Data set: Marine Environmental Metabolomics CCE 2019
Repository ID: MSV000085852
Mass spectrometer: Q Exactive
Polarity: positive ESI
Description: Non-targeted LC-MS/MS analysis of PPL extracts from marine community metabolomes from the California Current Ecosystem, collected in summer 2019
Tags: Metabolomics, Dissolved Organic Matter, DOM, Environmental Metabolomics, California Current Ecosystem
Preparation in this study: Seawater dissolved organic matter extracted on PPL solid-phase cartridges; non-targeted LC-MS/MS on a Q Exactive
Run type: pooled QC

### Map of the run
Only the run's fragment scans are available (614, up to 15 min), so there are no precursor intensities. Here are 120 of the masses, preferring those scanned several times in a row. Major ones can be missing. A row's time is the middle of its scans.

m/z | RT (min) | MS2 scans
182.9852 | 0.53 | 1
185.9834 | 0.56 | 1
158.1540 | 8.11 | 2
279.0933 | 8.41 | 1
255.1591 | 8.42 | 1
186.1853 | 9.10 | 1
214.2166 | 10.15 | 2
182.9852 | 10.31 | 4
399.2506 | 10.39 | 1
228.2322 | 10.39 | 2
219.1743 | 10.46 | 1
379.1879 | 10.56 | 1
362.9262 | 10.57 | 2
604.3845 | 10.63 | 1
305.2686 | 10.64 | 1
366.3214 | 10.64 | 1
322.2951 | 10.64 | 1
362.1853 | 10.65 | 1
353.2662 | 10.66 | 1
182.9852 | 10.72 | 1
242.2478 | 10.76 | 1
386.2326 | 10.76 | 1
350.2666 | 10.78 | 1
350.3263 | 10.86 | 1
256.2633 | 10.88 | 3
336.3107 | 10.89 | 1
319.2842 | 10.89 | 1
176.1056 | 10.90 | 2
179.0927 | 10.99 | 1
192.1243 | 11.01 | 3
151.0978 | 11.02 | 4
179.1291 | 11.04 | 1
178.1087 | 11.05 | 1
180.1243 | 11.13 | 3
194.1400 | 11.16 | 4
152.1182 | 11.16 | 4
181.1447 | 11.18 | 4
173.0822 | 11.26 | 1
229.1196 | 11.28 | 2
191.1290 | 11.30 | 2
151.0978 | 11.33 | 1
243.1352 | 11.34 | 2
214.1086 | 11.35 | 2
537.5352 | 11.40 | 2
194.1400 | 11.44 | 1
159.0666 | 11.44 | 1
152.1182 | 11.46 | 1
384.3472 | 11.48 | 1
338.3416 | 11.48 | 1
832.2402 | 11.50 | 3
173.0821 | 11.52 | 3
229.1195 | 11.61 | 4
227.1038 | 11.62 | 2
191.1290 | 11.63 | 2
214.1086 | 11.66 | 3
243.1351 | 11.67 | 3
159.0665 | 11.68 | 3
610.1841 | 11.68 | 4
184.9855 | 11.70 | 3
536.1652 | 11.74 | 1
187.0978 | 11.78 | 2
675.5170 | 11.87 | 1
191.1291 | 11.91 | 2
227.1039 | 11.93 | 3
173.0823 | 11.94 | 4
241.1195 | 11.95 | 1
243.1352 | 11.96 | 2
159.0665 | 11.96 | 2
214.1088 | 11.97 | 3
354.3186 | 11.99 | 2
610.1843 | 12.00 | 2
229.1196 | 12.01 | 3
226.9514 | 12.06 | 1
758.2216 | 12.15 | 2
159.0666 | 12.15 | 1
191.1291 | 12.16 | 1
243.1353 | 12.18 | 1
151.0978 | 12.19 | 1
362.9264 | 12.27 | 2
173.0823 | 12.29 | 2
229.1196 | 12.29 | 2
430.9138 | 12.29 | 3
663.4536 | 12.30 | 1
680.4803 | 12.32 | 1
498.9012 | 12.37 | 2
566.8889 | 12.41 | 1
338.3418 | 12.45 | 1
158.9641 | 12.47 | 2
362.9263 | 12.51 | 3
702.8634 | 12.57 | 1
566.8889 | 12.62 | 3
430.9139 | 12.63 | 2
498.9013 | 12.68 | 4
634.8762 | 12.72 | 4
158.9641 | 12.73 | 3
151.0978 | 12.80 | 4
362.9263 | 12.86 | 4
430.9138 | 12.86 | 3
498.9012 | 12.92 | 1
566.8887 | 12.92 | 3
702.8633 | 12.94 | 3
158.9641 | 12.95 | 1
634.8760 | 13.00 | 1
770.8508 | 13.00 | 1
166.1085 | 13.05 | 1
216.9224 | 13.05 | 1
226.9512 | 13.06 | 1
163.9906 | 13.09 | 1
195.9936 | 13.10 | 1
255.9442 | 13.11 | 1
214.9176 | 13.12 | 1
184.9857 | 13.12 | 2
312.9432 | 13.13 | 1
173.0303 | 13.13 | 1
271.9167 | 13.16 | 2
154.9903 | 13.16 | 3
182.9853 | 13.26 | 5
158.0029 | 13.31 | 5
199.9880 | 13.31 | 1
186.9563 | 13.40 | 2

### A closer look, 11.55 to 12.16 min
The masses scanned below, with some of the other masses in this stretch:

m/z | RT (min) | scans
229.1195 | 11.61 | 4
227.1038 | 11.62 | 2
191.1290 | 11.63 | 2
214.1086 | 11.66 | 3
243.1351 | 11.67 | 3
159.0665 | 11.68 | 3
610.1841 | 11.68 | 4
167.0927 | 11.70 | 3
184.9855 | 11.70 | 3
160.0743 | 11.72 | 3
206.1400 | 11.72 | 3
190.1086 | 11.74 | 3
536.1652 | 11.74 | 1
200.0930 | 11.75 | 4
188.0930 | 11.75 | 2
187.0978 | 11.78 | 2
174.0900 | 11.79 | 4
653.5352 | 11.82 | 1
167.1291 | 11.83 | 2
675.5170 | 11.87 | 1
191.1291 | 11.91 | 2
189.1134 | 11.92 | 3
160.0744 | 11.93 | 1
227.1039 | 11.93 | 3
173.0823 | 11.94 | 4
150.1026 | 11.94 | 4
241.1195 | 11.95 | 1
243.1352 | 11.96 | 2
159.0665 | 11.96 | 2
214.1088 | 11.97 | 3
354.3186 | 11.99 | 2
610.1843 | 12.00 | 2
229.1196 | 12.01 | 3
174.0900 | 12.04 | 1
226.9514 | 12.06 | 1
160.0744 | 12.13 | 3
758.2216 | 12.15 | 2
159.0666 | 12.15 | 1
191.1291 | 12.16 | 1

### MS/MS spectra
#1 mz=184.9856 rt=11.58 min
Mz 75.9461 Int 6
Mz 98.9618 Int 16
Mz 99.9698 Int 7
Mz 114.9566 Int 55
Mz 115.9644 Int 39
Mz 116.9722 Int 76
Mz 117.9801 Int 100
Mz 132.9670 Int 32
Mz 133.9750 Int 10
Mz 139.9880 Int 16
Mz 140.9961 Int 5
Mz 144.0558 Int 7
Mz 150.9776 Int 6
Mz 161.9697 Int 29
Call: Likely inorganic or metal-containing ion. (p = 0.80)

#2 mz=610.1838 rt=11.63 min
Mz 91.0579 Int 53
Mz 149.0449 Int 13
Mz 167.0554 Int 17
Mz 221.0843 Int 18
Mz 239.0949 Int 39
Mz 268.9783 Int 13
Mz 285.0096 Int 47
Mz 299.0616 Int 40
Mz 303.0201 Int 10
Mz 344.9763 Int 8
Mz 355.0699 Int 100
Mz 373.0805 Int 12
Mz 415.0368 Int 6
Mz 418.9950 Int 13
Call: Likely siloxane background ion. (p = 0.95)

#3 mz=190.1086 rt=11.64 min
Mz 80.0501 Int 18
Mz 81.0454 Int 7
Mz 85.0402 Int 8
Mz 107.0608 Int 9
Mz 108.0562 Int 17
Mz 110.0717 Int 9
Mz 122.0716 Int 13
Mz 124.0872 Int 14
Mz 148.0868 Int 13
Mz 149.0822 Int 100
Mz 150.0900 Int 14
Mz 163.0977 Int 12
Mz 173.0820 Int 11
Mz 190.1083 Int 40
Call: Composition C9H12N5+; not identified further. (p = 0.99).
Assigned peaks: 190.1083 C9H12N5+ (precursor); 173.0820 C9H9N4+ loss of NH3; 163.0977 C8H11N4+ loss of HCN; 150.0900 C7H10N4+•; 149.0822 C7H9N4+ loss of C2H3N; 148.0868 C8H10N3+ loss of CH2N2; 124.0872 C6H10N3+ loss of C3H2N2; 122.0716 C6H8N3+ loss of C3H4N2; 110.0717 C5H8N3+ loss of C4H4N2; 108.0562 C5H6N3+ loss of C4H6N2; 107.0608 C6H7N2+ loss of C3H5N3; 81.0454 C4H5N2+ loss of C5H7N3; 80.0501 C5H6N+ loss of C4H6N4

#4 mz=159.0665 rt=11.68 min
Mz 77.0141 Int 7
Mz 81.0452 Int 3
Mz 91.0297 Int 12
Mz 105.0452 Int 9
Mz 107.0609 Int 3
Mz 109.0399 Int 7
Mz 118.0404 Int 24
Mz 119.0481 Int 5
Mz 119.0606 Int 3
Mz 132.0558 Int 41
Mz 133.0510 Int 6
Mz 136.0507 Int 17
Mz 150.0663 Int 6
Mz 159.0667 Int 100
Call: Composition C8H7N4+; not identified further. (p = 0.94).
Assigned peaks: 159.0667 C8H7N4+ (precursor); 133.0510 C6H5N4+ loss of C2H2; 132.0558 C7H6N3+ loss of HCN; 119.0606 C7H7N2+ loss of CN2; 119.0481 C6H5N3+•; 118.0404 C6H4N3+ loss of C2H3N; 105.0452 C6H5N2+ loss of C2H2N2; 91.0297 C5H3N2+ loss of C3H4N2; 81.0452 C4H5N2+ loss of C4H2N2; 77.0141 C4HN2+ loss of C4H6N2

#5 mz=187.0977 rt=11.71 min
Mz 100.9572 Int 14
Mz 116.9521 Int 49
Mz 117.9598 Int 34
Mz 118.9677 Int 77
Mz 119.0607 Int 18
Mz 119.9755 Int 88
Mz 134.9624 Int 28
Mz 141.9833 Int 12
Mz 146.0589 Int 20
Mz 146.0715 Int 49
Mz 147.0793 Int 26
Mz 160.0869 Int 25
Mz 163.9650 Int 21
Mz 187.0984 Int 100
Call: Tentative composition C10H11N4+. Much of the strong signal is not assigned to this ion.

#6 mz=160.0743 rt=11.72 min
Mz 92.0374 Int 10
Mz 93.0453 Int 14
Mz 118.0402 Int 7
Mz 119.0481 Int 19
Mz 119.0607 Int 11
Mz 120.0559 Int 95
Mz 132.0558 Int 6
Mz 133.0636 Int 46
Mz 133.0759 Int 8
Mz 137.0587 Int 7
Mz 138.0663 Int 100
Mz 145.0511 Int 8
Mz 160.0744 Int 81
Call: Losses from the precursor: HCN to 133.0636. By mass alone: 145.0511 C7H5N4+, 132.0558 C7H6N3+, 120.0559 C6H6N3+, 119.0607 C7H7N2+, 118.0402 C6H4N3+, 93.0453 C5H5N2+. Formula: undetermined. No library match.

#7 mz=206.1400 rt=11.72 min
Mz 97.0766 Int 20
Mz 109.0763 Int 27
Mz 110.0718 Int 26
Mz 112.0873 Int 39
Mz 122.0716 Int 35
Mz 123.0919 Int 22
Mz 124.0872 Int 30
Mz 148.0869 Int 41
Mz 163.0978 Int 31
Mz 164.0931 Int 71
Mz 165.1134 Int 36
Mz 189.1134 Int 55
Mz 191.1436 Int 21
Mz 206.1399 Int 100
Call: Composition C10H16N5+; not identified further. (p = 0.97).
Assigned peaks: 206.1399 C10H16N5+ (precursor); 189.1134 C10H13N4+ loss of NH3; 165.1134 C8H13N4+ loss of C2H3N; 164.0931 C7H10N5+ loss of C3H6; 163.0978 C8H11N4+ loss of C2H5N; 148.0869 C8H10N3+ loss of C2H6N2; 124.0872 C6H10N3+ loss of C4H6N2; 123.0919 C7H11N2+ loss of C3H5N3; 122.0716 C6H8N3+ loss of C4H8N2; 112.0873 C5H10N3+ loss of C5H6N2; 110.0718 C5H8N3+ loss of C5H8N2; 109.0763 C6H9N2+ loss of C4H7N3; 97.0766 C5H9N2+ loss of C5H7N3

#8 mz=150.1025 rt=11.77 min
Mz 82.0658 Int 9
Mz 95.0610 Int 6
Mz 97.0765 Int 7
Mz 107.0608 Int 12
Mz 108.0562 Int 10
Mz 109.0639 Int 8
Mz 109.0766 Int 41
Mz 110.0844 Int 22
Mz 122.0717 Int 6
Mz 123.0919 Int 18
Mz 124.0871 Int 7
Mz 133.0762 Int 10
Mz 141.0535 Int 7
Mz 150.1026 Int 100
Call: Composition C8H12N3+; not identified further. (p = 0.99).
Assigned peaks: 150.1026 C8H12N3+ (precursor); 133.0762 C8H9N2+ loss of NH3; 124.0871 C6H10N3+ loss of C2H2; 123.0919 C7H11N2+ loss of HCN; 122.0717 C6H8N3+ loss of C2H4; 109.0766 C6H9N2+ loss of C2H3N; 109.0639 C5H7N3+•; 108.0562 C5H6N3+ loss of C3H6; 107.0608 C6H7N2+ loss of C2H5N; 97.0765 C5H9N2+ loss of C3H3N; 95.0610 C5H7N2+ loss of C3H5N; 82.0658 C5H8N+ loss of C3H4N2

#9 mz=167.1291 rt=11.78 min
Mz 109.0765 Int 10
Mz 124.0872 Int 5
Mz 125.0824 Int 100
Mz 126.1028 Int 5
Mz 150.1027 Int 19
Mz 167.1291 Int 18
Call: Ion C8H15N4+, likely [M+H]+ of C8H14N4; structure open. (p = 0.89).
Assigned peaks: 167.1291 C8H15N4+ (precursor); 150.1027 C8H12N3+ loss of NH3; 126.1028 C6H12N3+ loss of C2H3N; 125.0824 C5H9N4+ loss of C3H6; 124.0872 C6H10N3+ loss of C2H5N; 109.0765 C6H9N2+ loss of C2H6N2

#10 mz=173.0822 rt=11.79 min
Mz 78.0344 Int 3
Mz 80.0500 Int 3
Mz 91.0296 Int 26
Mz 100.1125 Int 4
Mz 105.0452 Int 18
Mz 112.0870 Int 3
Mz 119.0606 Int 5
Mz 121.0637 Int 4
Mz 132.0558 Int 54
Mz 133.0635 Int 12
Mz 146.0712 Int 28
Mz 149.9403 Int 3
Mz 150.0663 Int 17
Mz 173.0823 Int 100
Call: Composition C9H9N4+; not identified further. (p = 0.93).
Assigned peaks: 173.0823 C9H9N4+ (precursor); 146.0712 C8H8N3+ loss of HCN; 133.0635 C7H7N3+•; 132.0558 C7H6N3+ loss of C2H3N; 119.0606 C7H7N2+ loss of C2H2N2; 105.0452 C6H5N2+ loss of C3H4N2; 91.0296 C5H3N2+ loss of C4H6N2; 80.0500 C5H6N+ loss of C4H3N3; 78.0344 C5H4N+ loss of C4H5N3

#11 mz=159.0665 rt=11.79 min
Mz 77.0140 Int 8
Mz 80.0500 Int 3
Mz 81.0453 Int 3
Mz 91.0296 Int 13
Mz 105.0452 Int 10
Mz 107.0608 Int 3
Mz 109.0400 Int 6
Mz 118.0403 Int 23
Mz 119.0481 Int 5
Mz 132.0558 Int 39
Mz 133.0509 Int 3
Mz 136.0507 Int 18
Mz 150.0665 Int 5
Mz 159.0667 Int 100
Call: Composition C8H7N4+; not identified further. (p = 0.94).
Assigned peaks: 159.0667 C8H7N4+ (precursor); 133.0509 C6H5N4+ loss of C2H2; 132.0558 C7H6N3+ loss of HCN; 119.0481 C6H5N3+•; 118.0403 C6H4N3+ loss of C2H3N; 105.0452 C6H5N2+ loss of C2H2N2; 91.0296 C5H3N2+ loss of C3H4N2; 81.0453 C4H5N2+ loss of C4H2N2; 77.0140 C4HN2+ loss of C4H6N2

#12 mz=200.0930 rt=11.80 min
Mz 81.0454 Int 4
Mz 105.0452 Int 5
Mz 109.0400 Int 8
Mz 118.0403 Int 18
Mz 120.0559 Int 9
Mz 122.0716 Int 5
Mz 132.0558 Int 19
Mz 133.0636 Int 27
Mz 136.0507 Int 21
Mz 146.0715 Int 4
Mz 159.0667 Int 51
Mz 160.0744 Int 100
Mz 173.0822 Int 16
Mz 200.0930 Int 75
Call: Composition C10H10N5+; not identified further. (p = 0.93).
Assigned peaks: 200.0930 C10H10N5+ (precursor); 173.0822 C9H9N4+ loss of HCN; 160.0744 C8H8N4+•; 159.0667 C8H7N4+ loss of C2H3N; 146.0715 C8H8N3+ loss of C2H2N2; 133.0636 C7H7N3+•; 132.0558 C7H6N3+ loss of C3H4N2; 122.0716 C6H8N3+ loss of C4H2N2; 120.0559 C6H6N3+ loss of C4H4N2; 118.0403 C6H4N3+ loss of C4H6N2; 105.0452 C6H5N2+ loss of C4H5N3; 81.0454 C4H5N2+ loss of C6H5N3

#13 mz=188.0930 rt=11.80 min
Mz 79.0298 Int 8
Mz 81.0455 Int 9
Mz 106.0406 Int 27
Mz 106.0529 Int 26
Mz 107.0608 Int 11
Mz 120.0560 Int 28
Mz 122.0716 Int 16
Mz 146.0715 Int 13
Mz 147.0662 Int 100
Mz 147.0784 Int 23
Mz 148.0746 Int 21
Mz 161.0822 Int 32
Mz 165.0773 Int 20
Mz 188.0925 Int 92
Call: Composition C9H10N5+; not identified further. (p = 1.00).
Assigned peaks: 188.0925 C9H10N5+ (precursor); 161.0822 C8H9N4+ loss of HCN; 148.0746 C7H8N4+•; 147.0662 C7H7N4+ loss of C2H3N; 146.0715 C8H8N3+ loss of CH2N2; 122.0716 C6H8N3+ loss of C3H2N2; 120.0560 C6H6N3+ loss of C3H4N2; 107.0608 C6H7N2+ loss of C3H3N3; 106.0529 C6H6N2+•; 106.0406 C5H4N3+ loss of C4H6N2; 81.0455 C4H5N2+ loss of C5H5N3; 79.0298 C4H3N2+ loss of C5H7N3

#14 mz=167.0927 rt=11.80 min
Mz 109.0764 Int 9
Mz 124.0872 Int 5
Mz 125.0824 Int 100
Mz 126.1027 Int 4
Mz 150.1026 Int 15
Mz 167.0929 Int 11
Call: Ion C7H11N4O+, likely [M+H]+ of C7H10N4O; structure open. (p = 0.94).
Assigned peaks: 167.0929 C7H11N4O+ (precursor); 125.0824 C5H9N4+ loss of C2H2O; 124.0872 C6H10N3+ loss of HNCO; 109.0764 C6H9N2+ loss of CH2N2O
Structure candidates for C7H10N4O [M+H]+, most likely first: 6% CC(=O)Nc1nc(C)nc(C)n1 (in silico); 5% CC(=O)Nc1nnc(C)c(C)n1 (in silico); 4% N-[6-(methylamino)pyrimidin-4-yl]acetamide, CNc1cc(NC(C)=O)ncn1; 85% something else

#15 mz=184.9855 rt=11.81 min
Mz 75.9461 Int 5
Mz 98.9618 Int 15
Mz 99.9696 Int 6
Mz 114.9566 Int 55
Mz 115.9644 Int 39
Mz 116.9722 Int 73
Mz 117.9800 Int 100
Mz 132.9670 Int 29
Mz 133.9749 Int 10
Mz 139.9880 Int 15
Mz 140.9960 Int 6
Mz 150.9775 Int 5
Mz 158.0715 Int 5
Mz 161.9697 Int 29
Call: Likely inorganic or metal-containing ion. (p = 0.80)

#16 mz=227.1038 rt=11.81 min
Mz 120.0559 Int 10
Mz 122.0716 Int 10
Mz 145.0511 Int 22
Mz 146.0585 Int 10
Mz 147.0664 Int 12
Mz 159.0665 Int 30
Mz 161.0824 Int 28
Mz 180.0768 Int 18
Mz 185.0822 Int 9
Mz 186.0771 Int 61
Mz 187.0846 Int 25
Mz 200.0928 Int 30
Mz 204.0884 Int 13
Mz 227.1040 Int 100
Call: Tentative composition C11H11N6+. (p = 0.59).
Assigned peaks: 227.1040 C11H11N6+ (precursor); 200.0928 C10H10N5+ loss of HCN; 186.0771 C9H8N5+ loss of C2H3N; 185.0822 C10H9N4+ loss of CH2N2; 161.0824 C8H9N4+ loss of C3H2N2; 159.0665 C8H7N4+ loss of C3H4N2; 147.0664 C7H7N4+ loss of C4H4N2; 146.0585 C7H6N4+•; 145.0511 C7H5N4+ loss of C4H6N2; 122.0716 C6H8N3+ loss of C5H3N3; 120.0559 C6H6N3+ loss of C5H5N3

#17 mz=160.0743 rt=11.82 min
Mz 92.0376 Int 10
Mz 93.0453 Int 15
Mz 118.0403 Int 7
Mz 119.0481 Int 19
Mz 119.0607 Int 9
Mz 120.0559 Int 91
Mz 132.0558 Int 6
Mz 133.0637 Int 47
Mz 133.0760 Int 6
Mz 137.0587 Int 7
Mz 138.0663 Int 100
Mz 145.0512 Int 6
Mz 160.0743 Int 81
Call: Losses from the precursor: HCN to 133.0637. By mass alone: 145.0512 C7H5N4+, 132.0558 C7H6N3+, 120.0559 C6H6N3+, 119.0607 C7H7N2+, 118.0403 C6H4N3+, 93.0453 C5H5N2+. Formula: undetermined. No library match.

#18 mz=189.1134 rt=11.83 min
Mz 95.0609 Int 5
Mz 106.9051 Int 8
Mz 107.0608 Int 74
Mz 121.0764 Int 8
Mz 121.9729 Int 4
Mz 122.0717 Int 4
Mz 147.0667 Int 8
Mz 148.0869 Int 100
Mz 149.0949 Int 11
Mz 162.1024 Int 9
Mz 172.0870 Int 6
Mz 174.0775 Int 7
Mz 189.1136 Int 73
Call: Composition C10H13N4+; not identified further. (p = 0.99).
Assigned peaks: 189.1136 C10H13N4+ (precursor); 172.0870 C10H10N3+ loss of NH3; 162.1024 C9H12N3+ loss of HCN; 149.0949 C8H11N3+•; 148.0869 C8H10N3+ loss of C2H3N; 147.0667 C7H7N4+ loss of C3H6; 122.0717 C6H8N3+ loss of C4H5N; 121.0764 C7H9N2+ loss of C3H4N2; 107.0608 C6H7N2+ loss of C4H6N2; 95.0609 C5H7N2+ loss of C5H6N2

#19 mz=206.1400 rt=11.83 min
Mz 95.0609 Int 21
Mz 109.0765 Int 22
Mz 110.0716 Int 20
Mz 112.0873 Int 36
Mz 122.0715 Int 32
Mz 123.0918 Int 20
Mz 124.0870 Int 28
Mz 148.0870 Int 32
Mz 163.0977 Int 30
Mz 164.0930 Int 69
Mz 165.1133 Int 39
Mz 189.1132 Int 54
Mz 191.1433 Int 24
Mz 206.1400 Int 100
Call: Composition C10H16N5+; not identified further. (p = 0.97).
Assigned peaks: 206.1400 C10H16N5+ (precursor); 189.1132 C10H13N4+ loss of NH3; 165.1133 C8H13N4+ loss of C2H3N; 164.0930 C7H10N5+ loss of C3H6; 163.0977 C8H11N4+ loss of C2H5N; 148.0870 C8H10N3+ loss of C2H6N2; 124.0870 C6H10N3+ loss of C4H6N2; 123.0918 C7H11N2+ loss of C3H5N3; 122.0715 C6H8N3+ loss of C4H8N2; 112.0873 C5H10N3+ loss of C5H6N2; 110.0716 C5H8N3+ loss of C5H8N2; 109.0765 C6H9N2+ loss of C4H7N3; 95.0609 C5H7N2+ loss of C5H9N3

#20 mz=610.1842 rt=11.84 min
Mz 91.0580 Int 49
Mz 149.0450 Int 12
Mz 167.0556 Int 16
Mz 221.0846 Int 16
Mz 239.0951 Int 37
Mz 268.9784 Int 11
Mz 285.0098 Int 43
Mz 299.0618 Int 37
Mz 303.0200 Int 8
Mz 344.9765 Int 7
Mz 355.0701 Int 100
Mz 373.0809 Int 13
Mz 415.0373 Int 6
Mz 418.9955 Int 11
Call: Likely siloxane background ion. (p = 0.95)

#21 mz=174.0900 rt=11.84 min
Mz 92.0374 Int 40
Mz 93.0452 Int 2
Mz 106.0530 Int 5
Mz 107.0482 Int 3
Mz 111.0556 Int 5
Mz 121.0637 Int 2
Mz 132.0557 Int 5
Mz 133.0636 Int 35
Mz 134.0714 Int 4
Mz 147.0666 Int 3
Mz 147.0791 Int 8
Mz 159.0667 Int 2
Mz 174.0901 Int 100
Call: Losses from the precursor: HCN to 147.0791. By mass alone: 159.0667 C8H7N4+, 147.0666 C7H7N4+, 134.0714 C7H8N3+, 132.0557 C7H6N3+. Formula: undetermined. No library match.

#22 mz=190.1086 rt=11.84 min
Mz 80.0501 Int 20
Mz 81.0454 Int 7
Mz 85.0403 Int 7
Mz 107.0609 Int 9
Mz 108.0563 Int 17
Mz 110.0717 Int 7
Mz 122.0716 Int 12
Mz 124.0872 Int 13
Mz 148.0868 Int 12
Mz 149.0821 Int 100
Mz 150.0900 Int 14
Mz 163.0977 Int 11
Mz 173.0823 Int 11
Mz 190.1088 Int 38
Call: Composition C9H12N5+; not identified further. (p = 0.99).
Assigned peaks: 190.1088 C9H12N5+ (precursor); 173.0823 C9H9N4+ loss of NH3; 163.0977 C8H11N4+ loss of HCN; 150.0900 C7H10N4+•; 149.0821 C7H9N4+ loss of C2H3N; 148.0868 C8H10N3+ loss of CH2N2; 124.0872 C6H10N3+ loss of C3H2N2; 122.0716 C6H8N3+ loss of C3H4N2; 110.0717 C5H8N3+ loss of C4H4N2; 108.0563 C5H6N3+ loss of C4H6N2; 107.0609 C6H7N2+ loss of C3H5N3; 81.0454 C4H5N2+ loss of C5H7N3; 80.0501 C5H6N+ loss of C4H6N4

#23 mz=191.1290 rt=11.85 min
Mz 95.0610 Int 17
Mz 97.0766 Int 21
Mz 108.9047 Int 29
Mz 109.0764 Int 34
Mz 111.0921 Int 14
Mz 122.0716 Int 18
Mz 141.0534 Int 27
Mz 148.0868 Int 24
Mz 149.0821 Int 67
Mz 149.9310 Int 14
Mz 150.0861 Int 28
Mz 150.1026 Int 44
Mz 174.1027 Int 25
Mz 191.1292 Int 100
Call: Tentative composition C10H15N4+. (p = 0.55).
Assigned peaks: 191.1292 C10H15N4+ (precursor); 174.1027 C10H12N3+ loss of NH3; 150.1026 C8H12N3+ loss of C2H3N; 149.0821 C7H9N4+ loss of C3H6; 148.0868 C8H10N3+ loss of C2H5N; 122.0716 C6H8N3+ loss of C4H7N; 111.0921 C6H11N2+ loss of C4H4N2; 109.0764 C6H9N2+ loss of C4H6N2; 97.0766 C5H9N2+ loss of C5H6N2; 95.0610 C5H7N2+ loss of C5H8N2

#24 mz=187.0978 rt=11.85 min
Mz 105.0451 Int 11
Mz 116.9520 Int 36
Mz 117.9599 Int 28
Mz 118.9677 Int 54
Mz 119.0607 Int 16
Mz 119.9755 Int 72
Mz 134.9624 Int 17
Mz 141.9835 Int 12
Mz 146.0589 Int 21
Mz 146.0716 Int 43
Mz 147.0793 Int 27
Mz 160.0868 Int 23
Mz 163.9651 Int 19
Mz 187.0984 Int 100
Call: Tentative composition C10H11N4+.

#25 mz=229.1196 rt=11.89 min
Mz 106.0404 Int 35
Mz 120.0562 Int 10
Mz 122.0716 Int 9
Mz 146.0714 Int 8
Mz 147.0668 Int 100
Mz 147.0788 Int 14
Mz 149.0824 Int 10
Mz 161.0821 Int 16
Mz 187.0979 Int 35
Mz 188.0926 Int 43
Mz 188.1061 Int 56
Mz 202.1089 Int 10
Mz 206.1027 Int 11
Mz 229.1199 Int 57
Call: Tentative composition C11H13N6+. (p = 0.57).
Assigned peaks: 229.1199 C11H13N6+ (precursor); 202.1089 C10H12N5+ loss of HCN; 188.1061 C10H12N4+•; 187.0979 C10H11N4+ loss of CH2N2; 161.0821 C8H9N4+ loss of C3H4N2; 149.0824 C7H9N4+ loss of C4H4N2; 147.0788 C8H9N3+•; 147.0668 C7H7N4+ loss of C4H6N2; 146.0714 C8H8N3+ loss of C3H5N3; 122.0716 C6H8N3+ loss of C5H5N3; 120.0562 C6H6N3+ loss of C5H7N3; 106.0404 C5H4N3+ loss of C6H9N3

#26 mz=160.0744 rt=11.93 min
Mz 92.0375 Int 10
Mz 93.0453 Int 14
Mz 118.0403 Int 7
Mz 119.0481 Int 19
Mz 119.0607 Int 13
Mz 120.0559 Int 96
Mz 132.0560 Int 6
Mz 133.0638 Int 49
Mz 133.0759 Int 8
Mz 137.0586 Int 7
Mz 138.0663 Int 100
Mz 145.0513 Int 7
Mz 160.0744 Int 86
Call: Losses from the precursor: HCN to 133.0638. By mass alone: 145.0513 C7H5N4+, 132.0560 C7H6N3+, 120.0559 C6H6N3+, 119.0607 C7H7N2+, 118.0403 C6H4N3+, 93.0453 C5H5N2+. Formula: undetermined. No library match.

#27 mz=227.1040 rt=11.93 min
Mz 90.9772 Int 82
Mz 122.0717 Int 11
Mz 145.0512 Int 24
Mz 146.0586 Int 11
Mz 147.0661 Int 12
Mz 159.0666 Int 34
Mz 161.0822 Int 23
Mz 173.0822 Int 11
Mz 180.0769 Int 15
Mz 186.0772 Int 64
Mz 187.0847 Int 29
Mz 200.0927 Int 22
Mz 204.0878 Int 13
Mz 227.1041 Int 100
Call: Losses from the precursor: HCN to 200.0927. By mass alone: 159.0666 C8H7N4+, 147.0661 C6H11O4+, 145.0512 C7H5N4+, 122.0717 C6H8N3+. Formula: undetermined. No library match.

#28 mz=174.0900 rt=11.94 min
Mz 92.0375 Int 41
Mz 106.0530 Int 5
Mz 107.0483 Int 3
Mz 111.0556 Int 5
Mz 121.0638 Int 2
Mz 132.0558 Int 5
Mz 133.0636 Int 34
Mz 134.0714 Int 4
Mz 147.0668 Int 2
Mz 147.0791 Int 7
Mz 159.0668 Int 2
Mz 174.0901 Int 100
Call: Losses from the precursor: HCN to 147.0791. By mass alone: 147.0668 C7H7N4+, 134.0714 C7H8N3+, 132.0558 C7H6N3+. Formula: undetermined. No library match.

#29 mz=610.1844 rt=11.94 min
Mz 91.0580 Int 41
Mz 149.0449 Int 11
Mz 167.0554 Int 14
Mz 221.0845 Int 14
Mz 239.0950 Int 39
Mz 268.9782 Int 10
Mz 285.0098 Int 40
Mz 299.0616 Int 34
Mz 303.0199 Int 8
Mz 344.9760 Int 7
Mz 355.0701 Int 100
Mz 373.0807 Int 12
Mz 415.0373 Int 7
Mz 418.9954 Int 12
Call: Likely siloxane background ion. (p = 0.95)

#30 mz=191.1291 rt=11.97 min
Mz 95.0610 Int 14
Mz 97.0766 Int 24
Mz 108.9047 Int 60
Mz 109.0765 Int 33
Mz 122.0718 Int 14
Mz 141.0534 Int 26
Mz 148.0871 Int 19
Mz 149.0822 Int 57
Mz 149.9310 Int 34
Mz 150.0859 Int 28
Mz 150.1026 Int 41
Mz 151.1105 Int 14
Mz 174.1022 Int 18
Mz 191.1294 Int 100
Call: Tentative composition C10H15N4+. (p = 0.55).
Assigned peaks: 191.1294 C10H15N4+ (precursor); 174.1022 C10H12N3+ loss of NH3; 151.1105 C8H13N3+•; 150.1026 C8H12N3+ loss of C2H3N; 149.0822 C7H9N4+ loss of C3H6; 148.0871 C8H10N3+ loss of C2H5N; 122.0718 C6H8N3+ loss of C4H7N; 109.0765 C6H9N2+ loss of C4H6N2; 97.0766 C5H9N2+ loss of C5H6N2; 95.0610 C5H7N2+ loss of C5H8N2

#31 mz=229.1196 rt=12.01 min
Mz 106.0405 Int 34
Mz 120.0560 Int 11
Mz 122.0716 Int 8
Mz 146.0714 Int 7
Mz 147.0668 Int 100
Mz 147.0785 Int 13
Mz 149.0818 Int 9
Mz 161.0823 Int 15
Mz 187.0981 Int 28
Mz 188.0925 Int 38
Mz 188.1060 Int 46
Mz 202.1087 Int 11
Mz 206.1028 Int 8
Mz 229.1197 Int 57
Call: Tentative composition C11H13N6+. (p = 0.57).
Assigned peaks: 229.1197 C11H13N6+ (precursor); 202.1087 C10H12N5+ loss of HCN; 188.1060 C10H12N4+•; 187.0981 C10H11N4+ loss of CH2N2; 161.0823 C8H9N4+ loss of C3H4N2; 149.0818 C7H9N4+ loss of C4H4N2; 147.0668 C7H7N4+ loss of C4H6N2; 146.0714 C8H8N3+ loss of C3H5N3; 122.0716 C6H8N3+ loss of C5H5N3; 120.0560 C6H6N3+ loss of C5H7N3; 106.0405 C5H4N3+ loss of C6H9N3

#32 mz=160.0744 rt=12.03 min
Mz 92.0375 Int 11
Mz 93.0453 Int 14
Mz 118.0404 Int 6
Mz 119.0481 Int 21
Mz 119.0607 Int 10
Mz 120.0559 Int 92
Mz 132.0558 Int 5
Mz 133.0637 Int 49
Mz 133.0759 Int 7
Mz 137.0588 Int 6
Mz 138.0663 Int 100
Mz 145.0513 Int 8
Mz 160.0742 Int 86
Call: Losses from the precursor: HCN to 133.0637. By mass alone: 145.0513 C7H5N4+, 132.0558 C7H6N3+, 120.0559 C6H6N3+, 119.0607 C7H7N2+, 118.0404 C6H4N3+, 93.0453 C5H5N2+. Formula: undetermined. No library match.

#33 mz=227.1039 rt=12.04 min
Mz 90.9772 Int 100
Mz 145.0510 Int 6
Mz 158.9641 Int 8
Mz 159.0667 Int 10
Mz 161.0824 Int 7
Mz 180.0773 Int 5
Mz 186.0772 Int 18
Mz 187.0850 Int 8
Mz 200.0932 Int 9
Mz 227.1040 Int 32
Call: By mass alone: 159.0667 C8H7N4+, 145.0510 C7H5N4+. Formula: undetermined. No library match.

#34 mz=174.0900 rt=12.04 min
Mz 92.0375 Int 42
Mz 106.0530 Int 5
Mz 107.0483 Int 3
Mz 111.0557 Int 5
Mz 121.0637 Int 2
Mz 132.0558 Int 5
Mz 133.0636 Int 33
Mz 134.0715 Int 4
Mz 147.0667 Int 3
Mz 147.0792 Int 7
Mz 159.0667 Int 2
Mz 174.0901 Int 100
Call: Losses from the precursor: HCN to 147.0792. By mass alone: 147.0667 C7H7N4+, 134.0715 C7H8N3+, 132.0558 C7H6N3+. Formula: undetermined. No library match.

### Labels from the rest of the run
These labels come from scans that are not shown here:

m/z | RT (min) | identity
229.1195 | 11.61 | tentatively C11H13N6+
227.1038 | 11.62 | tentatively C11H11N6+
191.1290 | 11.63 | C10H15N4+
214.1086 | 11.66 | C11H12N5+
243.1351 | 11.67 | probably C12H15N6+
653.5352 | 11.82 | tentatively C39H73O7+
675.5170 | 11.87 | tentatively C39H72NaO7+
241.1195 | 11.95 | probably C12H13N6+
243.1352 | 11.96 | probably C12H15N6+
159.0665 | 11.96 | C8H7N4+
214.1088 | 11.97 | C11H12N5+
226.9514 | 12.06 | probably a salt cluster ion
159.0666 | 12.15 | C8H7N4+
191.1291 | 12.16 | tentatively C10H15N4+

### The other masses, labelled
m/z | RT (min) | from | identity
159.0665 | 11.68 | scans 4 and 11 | C8H7N4+
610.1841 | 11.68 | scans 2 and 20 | probably a siloxane background ion
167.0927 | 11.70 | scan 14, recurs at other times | probably C7H10N4O [M+H]+ (perhaps background, or a peak's tail)
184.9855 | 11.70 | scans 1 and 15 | probably an inorganic or metal-containing ion
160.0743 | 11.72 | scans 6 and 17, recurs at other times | unassigned (perhaps background, or a peak's tail)
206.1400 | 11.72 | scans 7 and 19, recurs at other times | C10H16N5+ (perhaps background, or a peak's tail)
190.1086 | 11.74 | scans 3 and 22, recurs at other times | C9H12N5+ (perhaps background, or a peak's tail)
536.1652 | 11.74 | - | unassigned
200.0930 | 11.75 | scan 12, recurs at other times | C10H10N5+ (perhaps background, or a peak's tail)
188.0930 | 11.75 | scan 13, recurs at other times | C9H10N5+ (perhaps background, or a peak's tail)
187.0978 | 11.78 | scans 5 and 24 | tentatively C10H11N4+ (the spectrum may be mixed)
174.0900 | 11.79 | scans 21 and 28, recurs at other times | unassigned (perhaps background, or a peak's tail)
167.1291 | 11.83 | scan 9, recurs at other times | probably C8H14N4 [M+H]+ (perhaps background, or a peak's tail)
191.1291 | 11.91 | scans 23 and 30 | tentatively C10H15N4+
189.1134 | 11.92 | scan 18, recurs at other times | C10H13N4+ (perhaps background, or a peak's tail)
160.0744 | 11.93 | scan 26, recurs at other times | unassigned (perhaps background, or a peak's tail)
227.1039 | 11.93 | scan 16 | tentatively C11H11N6+
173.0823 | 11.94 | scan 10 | C9H9N4+
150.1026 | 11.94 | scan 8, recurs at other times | C8H12N3+ (perhaps background, or a peak's tail)
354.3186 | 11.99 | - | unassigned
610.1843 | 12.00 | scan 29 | probably a siloxane background ion
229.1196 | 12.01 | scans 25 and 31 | tentatively C11H13N6+
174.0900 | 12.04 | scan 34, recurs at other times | unassigned (perhaps background, or a peak's tail)
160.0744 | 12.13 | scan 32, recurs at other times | unassigned (perhaps background, or a peak's tail)
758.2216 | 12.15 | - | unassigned